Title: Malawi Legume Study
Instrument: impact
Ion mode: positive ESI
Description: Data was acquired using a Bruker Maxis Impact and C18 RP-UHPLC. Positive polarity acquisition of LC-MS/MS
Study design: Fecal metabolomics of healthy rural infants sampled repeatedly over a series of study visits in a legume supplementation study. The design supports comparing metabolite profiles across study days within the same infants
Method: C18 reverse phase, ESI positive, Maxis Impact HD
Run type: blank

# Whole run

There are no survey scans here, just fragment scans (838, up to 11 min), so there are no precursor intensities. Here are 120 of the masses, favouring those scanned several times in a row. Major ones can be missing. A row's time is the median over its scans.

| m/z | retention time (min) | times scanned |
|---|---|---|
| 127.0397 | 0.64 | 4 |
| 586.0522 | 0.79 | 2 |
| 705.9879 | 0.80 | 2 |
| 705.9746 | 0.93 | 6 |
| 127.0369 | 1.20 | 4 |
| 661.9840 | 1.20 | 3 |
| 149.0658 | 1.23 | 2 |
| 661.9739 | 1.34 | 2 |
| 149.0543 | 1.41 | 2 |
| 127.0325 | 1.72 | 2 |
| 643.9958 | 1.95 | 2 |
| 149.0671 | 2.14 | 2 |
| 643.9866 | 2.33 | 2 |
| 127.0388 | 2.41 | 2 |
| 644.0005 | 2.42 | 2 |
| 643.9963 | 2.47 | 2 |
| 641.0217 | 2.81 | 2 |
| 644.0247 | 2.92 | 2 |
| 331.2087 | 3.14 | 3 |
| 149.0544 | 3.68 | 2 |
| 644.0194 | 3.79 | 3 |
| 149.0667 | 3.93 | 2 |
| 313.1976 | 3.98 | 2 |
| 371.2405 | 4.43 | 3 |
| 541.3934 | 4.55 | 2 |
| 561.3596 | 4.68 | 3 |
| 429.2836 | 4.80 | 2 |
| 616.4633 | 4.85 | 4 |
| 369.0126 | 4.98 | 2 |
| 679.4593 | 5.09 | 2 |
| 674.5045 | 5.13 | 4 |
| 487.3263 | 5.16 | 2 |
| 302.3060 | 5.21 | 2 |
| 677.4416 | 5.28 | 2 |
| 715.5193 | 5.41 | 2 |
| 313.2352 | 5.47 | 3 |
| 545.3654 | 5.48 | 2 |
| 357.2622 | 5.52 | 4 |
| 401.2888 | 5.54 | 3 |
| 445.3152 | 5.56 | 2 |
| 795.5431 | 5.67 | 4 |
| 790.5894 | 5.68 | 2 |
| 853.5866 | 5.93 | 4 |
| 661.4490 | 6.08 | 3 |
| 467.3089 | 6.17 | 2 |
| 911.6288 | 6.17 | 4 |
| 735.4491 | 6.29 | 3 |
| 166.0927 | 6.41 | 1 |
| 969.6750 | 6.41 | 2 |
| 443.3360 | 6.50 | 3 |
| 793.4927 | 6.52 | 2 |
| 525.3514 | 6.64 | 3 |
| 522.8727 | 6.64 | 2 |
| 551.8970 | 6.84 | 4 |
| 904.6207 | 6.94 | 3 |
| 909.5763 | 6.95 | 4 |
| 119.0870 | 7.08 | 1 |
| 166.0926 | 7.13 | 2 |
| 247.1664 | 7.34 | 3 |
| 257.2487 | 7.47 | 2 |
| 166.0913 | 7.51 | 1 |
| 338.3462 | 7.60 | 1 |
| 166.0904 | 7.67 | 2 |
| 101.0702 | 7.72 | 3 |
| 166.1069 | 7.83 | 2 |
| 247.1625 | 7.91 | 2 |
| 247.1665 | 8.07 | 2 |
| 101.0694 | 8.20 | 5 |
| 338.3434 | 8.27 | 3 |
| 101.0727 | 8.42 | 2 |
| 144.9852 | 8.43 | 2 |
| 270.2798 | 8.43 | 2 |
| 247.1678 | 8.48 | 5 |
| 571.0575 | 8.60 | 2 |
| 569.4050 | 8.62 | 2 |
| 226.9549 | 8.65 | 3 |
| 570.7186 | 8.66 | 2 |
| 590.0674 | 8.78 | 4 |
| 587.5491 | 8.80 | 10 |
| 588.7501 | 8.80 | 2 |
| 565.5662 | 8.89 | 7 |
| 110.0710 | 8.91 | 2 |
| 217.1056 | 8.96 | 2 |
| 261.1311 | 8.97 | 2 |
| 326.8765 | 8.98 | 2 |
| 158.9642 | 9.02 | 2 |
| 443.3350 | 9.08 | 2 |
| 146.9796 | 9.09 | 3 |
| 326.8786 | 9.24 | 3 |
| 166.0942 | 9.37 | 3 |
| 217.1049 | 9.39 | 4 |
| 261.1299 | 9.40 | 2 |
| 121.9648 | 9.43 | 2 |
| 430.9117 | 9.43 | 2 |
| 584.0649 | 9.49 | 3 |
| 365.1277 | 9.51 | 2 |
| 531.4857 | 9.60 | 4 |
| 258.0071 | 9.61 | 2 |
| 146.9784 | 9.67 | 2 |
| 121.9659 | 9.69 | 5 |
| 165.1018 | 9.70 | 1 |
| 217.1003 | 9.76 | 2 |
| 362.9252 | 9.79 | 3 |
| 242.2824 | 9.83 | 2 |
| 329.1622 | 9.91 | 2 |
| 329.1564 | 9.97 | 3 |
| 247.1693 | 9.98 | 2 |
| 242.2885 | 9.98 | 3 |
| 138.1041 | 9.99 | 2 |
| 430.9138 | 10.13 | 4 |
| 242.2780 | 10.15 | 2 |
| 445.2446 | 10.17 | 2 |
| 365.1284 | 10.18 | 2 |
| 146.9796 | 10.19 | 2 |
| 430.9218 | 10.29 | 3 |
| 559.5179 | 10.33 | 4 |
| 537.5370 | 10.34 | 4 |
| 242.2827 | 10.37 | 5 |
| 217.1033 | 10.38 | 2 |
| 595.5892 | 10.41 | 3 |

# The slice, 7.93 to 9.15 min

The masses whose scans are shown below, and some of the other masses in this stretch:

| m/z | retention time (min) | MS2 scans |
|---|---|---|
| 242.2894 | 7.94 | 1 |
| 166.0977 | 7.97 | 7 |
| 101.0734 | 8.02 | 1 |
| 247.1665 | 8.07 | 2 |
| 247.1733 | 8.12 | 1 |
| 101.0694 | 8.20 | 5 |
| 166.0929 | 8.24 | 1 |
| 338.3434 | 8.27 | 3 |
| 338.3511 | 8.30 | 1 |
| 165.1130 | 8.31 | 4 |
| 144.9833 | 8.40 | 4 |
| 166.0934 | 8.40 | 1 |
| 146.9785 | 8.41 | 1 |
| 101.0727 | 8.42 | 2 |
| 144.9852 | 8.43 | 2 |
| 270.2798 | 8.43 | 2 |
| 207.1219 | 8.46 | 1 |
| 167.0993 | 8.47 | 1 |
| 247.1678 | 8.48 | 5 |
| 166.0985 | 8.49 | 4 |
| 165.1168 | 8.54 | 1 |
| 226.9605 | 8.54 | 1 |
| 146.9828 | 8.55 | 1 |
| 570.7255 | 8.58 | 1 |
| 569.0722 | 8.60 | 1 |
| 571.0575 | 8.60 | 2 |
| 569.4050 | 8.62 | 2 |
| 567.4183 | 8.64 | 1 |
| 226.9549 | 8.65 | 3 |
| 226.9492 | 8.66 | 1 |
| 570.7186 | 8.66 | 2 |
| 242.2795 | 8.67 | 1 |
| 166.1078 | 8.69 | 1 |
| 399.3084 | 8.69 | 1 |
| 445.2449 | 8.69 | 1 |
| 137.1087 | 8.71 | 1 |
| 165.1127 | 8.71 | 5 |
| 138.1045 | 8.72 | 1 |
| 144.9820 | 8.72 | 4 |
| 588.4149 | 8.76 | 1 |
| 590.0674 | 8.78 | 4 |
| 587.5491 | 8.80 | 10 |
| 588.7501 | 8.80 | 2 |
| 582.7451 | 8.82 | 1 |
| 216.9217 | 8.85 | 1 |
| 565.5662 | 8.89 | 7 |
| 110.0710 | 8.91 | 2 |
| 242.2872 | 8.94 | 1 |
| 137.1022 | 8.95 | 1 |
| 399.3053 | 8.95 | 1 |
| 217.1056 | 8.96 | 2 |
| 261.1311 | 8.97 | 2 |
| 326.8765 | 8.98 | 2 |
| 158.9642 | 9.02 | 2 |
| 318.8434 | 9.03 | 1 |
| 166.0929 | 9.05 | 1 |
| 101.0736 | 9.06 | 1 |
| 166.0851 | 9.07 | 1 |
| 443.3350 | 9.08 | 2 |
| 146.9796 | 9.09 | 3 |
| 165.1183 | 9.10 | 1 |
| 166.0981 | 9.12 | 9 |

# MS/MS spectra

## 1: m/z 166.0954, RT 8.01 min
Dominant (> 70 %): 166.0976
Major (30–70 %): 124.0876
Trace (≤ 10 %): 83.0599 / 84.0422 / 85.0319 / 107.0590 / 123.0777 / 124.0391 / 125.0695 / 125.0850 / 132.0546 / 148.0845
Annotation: Ranked ion formulas (unconfirmed): C6H13N3NaO+ 0.11. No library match.

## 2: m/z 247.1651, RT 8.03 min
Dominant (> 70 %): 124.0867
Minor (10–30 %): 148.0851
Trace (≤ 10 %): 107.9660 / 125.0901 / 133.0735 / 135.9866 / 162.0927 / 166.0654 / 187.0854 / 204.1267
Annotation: Tentative composition C12H19N6+. A better scan would help confirm this.
Peaks: 124.0867 C6H10N3+

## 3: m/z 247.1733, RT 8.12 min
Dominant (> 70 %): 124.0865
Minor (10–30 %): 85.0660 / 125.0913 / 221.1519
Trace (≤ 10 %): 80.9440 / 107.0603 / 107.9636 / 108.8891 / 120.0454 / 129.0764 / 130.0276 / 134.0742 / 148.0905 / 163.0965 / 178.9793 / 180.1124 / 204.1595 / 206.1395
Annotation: Fragments with one fitting formula: 85.0660 C5H9O+. No formula scored well. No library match.

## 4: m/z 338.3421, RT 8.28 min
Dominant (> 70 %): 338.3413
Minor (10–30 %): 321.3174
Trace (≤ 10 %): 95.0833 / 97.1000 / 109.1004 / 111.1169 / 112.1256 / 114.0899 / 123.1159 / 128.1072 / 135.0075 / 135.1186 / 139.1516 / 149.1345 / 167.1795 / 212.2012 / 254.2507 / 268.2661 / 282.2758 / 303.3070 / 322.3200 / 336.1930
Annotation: A weak lead: FA 22:1 amide, C22H43NO, [M+H]+.

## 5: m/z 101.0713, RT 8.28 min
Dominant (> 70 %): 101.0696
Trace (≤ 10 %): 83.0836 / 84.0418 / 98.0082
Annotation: Tentative composition C4H9N2O+.

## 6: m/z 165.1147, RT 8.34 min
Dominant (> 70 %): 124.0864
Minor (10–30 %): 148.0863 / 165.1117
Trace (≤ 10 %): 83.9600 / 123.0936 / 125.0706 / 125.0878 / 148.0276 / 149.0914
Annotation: Tentative composition C8H13N4+. A better scan would help confirm this.
Peaks: 124.0864 C6H10N3+ (loss of C2H3N); 148.0863 C8H10N3+ (loss of NH3); 165.1117 C8H13N4+ (precursor)

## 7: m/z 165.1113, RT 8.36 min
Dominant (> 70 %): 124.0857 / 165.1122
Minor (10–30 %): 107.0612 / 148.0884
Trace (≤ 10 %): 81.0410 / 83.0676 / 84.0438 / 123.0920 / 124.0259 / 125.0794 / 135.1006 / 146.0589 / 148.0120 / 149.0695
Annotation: Tentative composition C6H14N4Na+. Another ion of the same compound would help confirm this.

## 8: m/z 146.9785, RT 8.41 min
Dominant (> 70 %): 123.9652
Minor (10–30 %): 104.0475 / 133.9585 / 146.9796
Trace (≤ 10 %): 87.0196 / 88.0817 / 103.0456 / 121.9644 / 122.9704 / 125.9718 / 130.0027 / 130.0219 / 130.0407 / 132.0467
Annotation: Reads as inorganic or metal-containing ion.

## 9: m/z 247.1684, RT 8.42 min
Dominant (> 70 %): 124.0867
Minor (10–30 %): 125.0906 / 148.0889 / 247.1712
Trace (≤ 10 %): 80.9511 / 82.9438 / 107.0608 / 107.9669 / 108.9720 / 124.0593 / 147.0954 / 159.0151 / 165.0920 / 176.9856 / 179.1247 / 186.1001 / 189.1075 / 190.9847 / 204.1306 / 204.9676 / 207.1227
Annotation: Tentative composition C16H23O2+. A better scan would help confirm this. Some main peaks are unassigned, so the spectrum may be mixed.

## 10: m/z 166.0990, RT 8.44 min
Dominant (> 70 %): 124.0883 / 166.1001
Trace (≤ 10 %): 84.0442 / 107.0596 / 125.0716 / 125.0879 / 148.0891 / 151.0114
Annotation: Precursor loses C2H2O to 124.0883. Fragments with one fitting formula: 125.0716 C6H9N2O+. Ranked ion formulas (unconfirmed): C8H12N3O+ 0.47. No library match.

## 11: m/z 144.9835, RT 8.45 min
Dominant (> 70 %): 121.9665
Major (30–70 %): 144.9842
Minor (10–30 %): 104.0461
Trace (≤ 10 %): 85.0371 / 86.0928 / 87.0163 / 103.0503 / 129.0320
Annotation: Tentative composition C5H2N2NaS+. A better scan would help confirm this. Some main peaks are unassigned, so the spectrum may be mixed.

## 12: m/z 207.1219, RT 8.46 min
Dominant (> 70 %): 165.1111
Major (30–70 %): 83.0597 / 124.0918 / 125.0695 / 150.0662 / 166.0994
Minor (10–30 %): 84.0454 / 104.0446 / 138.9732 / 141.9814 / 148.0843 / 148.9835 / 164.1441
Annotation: Precursor loses C2H2O to 165.1111. Fragments with one fitting formula: 84.0454 C4H6NO+. No formula scored well. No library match.

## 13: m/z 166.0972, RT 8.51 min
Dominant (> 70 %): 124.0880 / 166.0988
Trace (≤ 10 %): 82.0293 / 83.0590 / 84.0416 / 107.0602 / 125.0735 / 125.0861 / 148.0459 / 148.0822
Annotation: Ion formula C8H12N3O+; adduct and structure open. A better scan would help confirm this.

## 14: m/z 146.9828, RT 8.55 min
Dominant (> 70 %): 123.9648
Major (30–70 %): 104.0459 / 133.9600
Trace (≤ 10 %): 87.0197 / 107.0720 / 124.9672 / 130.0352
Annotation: Reads as inorganic or metal-containing ion.

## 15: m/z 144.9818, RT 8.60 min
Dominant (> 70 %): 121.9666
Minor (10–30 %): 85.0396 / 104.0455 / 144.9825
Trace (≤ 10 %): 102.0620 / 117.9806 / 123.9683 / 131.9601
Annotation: Tentative composition C2H7ClO3P+. A better scan would help confirm this. Some main peaks are unassigned, so the spectrum may be mixed.

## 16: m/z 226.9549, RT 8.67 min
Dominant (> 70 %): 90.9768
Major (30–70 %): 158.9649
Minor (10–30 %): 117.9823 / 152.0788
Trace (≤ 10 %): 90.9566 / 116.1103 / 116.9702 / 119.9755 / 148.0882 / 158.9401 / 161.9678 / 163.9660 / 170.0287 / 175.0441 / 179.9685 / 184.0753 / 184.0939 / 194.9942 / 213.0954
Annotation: Reads as inorganic or metal-containing ion.

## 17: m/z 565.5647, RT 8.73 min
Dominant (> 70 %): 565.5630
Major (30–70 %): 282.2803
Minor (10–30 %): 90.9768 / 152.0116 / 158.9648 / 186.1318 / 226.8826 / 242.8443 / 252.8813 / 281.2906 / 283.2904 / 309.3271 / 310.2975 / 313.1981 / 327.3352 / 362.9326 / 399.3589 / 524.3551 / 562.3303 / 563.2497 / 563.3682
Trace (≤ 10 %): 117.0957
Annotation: Tentative composition C36H73N2O2+. A better scan would help confirm this. Some main peaks are unassigned, so the spectrum may be mixed.

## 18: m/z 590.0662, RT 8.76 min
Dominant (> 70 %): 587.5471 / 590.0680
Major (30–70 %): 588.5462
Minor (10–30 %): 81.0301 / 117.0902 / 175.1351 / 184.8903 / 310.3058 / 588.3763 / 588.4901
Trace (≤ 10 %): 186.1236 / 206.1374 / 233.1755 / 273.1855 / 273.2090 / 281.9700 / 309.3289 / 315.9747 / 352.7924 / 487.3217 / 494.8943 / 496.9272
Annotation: Reads as inorganic or metal-containing ion.

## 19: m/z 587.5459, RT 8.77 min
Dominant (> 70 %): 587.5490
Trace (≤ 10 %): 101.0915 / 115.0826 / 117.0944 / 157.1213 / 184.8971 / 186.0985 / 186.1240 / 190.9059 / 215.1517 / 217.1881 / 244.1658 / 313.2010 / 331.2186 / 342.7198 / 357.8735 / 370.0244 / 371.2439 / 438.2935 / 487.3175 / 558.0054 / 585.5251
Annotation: Tentative composition C36H72N2NaO2+. Another ion of the same compound would help confirm this.

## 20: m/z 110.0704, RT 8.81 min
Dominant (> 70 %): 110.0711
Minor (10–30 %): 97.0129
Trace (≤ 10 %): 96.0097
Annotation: Tentative composition C5H8N3+. A better scan would help confirm this.

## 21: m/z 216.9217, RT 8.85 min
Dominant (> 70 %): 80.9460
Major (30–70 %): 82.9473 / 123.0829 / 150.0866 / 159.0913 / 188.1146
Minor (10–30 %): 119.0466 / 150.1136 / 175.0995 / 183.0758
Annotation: Probably not a sample metabolite as such: salt cluster ion, C2O2ClF3Na3+. A better scan would help confirm this.

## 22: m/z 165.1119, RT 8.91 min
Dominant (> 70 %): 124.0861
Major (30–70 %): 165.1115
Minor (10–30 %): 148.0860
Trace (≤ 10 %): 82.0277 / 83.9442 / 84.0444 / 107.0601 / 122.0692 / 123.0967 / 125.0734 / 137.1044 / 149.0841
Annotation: Precursor loses NH3 to 148.0860. Fragments with one fitting formula: 107.0601 C6H7N2+. No formula scored well. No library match.

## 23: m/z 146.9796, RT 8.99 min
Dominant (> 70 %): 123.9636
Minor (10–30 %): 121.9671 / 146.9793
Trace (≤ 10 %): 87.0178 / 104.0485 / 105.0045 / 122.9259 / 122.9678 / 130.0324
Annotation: Reads as inorganic or metal-containing ion.

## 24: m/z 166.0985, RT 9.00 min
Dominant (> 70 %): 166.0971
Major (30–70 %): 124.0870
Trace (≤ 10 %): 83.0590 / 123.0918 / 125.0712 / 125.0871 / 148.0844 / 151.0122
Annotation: C8H12N3O+; most likely C8H11N3O as [M+H]+. No structure assigned. Class: Organonitrogen compounds. A better scan would help confirm this.
Peaks: 124.0870 C6H10N3+ (loss of C2H2O); 125.0712 C6H9N2O+ (loss of C2H3N); 166.0971 C8H12N3O+ (precursor)

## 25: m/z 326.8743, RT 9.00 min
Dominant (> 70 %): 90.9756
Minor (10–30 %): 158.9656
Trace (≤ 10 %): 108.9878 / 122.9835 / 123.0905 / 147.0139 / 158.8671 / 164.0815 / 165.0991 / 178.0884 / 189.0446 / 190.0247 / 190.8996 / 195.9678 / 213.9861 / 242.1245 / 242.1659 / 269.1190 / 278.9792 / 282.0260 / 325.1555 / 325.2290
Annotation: Probably not a sample metabolite as such: salt cluster ion, C2H6O6Cl2Na4K+.

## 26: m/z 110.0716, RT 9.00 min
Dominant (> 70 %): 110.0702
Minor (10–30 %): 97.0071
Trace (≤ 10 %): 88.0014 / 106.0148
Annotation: C5H8N3+; most likely C5H7N3 as [M+H]+. No structure assigned.

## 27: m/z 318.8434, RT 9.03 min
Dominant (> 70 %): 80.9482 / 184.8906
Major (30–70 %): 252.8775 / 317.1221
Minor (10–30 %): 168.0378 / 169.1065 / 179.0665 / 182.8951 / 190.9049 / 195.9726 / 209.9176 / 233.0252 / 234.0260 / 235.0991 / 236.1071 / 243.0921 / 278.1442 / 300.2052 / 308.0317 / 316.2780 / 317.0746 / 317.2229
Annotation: Tentative composition C4HCl5F5+. Some main peaks are unassigned, so the spectrum may be mixed.

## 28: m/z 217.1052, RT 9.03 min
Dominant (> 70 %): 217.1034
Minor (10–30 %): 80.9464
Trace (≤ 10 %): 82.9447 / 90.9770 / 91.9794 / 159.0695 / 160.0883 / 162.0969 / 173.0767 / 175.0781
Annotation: Reads as inorganic or metal-containing ion.

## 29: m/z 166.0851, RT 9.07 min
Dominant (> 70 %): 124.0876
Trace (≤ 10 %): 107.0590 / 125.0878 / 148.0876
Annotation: Ranked ion formulas (unconfirmed): C9H12NO2+ 0.39. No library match.

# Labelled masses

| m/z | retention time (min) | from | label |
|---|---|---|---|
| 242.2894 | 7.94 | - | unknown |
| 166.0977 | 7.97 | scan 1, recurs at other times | unknown (perhaps background, or a peak's tail) |
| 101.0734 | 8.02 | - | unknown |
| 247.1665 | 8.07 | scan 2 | tentatively C12H19N6+ |
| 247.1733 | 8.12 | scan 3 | unknown |
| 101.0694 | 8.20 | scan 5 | tentatively C4H9N2O+ |
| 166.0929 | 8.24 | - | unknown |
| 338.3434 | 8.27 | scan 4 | tentatively FA 22:1 amide, C22H43NO [M+H]+, usually a lab contaminant |
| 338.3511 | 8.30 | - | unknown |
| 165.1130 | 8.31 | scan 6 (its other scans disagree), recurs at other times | tentatively C8H13N4+ (perhaps background, or a peak's tail) |
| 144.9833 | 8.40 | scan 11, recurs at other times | tentatively C5H2N2NaS+ (the spectrum may be mixed) (perhaps background, or a peak's tail) |
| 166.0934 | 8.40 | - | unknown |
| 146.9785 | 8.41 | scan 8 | probably an inorganic or metal-containing ion |
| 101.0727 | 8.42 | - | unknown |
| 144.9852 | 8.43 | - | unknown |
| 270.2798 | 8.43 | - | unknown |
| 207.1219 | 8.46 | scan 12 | unknown |
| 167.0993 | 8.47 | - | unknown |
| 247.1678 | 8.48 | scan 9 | tentatively C16H23O2+ (the spectrum may be mixed) |
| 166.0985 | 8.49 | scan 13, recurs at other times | probably C8H12N3O+ (perhaps background, or a peak's tail) |
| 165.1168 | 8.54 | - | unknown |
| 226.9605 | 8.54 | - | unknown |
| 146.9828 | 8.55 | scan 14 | probably an inorganic or metal-containing ion |
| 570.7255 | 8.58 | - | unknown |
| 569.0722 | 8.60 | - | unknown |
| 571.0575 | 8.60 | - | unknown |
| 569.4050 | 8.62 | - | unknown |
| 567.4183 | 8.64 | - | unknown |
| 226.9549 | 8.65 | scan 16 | probably an inorganic or metal-containing ion |
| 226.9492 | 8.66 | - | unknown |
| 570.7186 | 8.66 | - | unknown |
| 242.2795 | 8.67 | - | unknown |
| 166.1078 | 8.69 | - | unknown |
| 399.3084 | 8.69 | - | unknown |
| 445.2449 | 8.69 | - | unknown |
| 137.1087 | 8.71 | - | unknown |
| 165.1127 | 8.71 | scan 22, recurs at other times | unknown (perhaps background, or a peak's tail) |
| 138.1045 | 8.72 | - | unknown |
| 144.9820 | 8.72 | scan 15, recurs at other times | tentatively C2H7ClO3P+ (the spectrum may be mixed) (perhaps background, or a peak's tail) |
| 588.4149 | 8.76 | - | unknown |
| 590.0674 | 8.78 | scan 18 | probably an inorganic or metal-containing ion |
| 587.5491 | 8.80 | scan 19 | tentatively C36H72N2NaO2+ |
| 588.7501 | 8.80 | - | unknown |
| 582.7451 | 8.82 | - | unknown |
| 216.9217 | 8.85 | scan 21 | probably a salt cluster ion |
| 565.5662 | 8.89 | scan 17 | tentatively C36H73N2O2+ (the spectrum may be mixed) |
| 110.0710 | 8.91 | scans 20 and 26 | probably C5H7N3 [M+H]+ |
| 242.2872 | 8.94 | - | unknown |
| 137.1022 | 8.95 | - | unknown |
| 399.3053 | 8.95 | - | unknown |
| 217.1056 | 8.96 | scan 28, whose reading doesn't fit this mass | unknown |
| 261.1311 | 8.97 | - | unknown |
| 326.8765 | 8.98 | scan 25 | probably a salt cluster ion |
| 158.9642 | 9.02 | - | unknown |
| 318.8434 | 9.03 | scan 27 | tentatively C4HCl5F5+ (the spectrum may be mixed) |
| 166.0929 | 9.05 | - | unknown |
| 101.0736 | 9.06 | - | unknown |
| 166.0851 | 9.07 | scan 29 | unknown |
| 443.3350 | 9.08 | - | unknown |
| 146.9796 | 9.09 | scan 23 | probably an inorganic or metal-containing ion |
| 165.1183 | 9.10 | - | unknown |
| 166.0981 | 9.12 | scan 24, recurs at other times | probably C8H11N3O [M+H]+ (perhaps background, or a peak's tail) |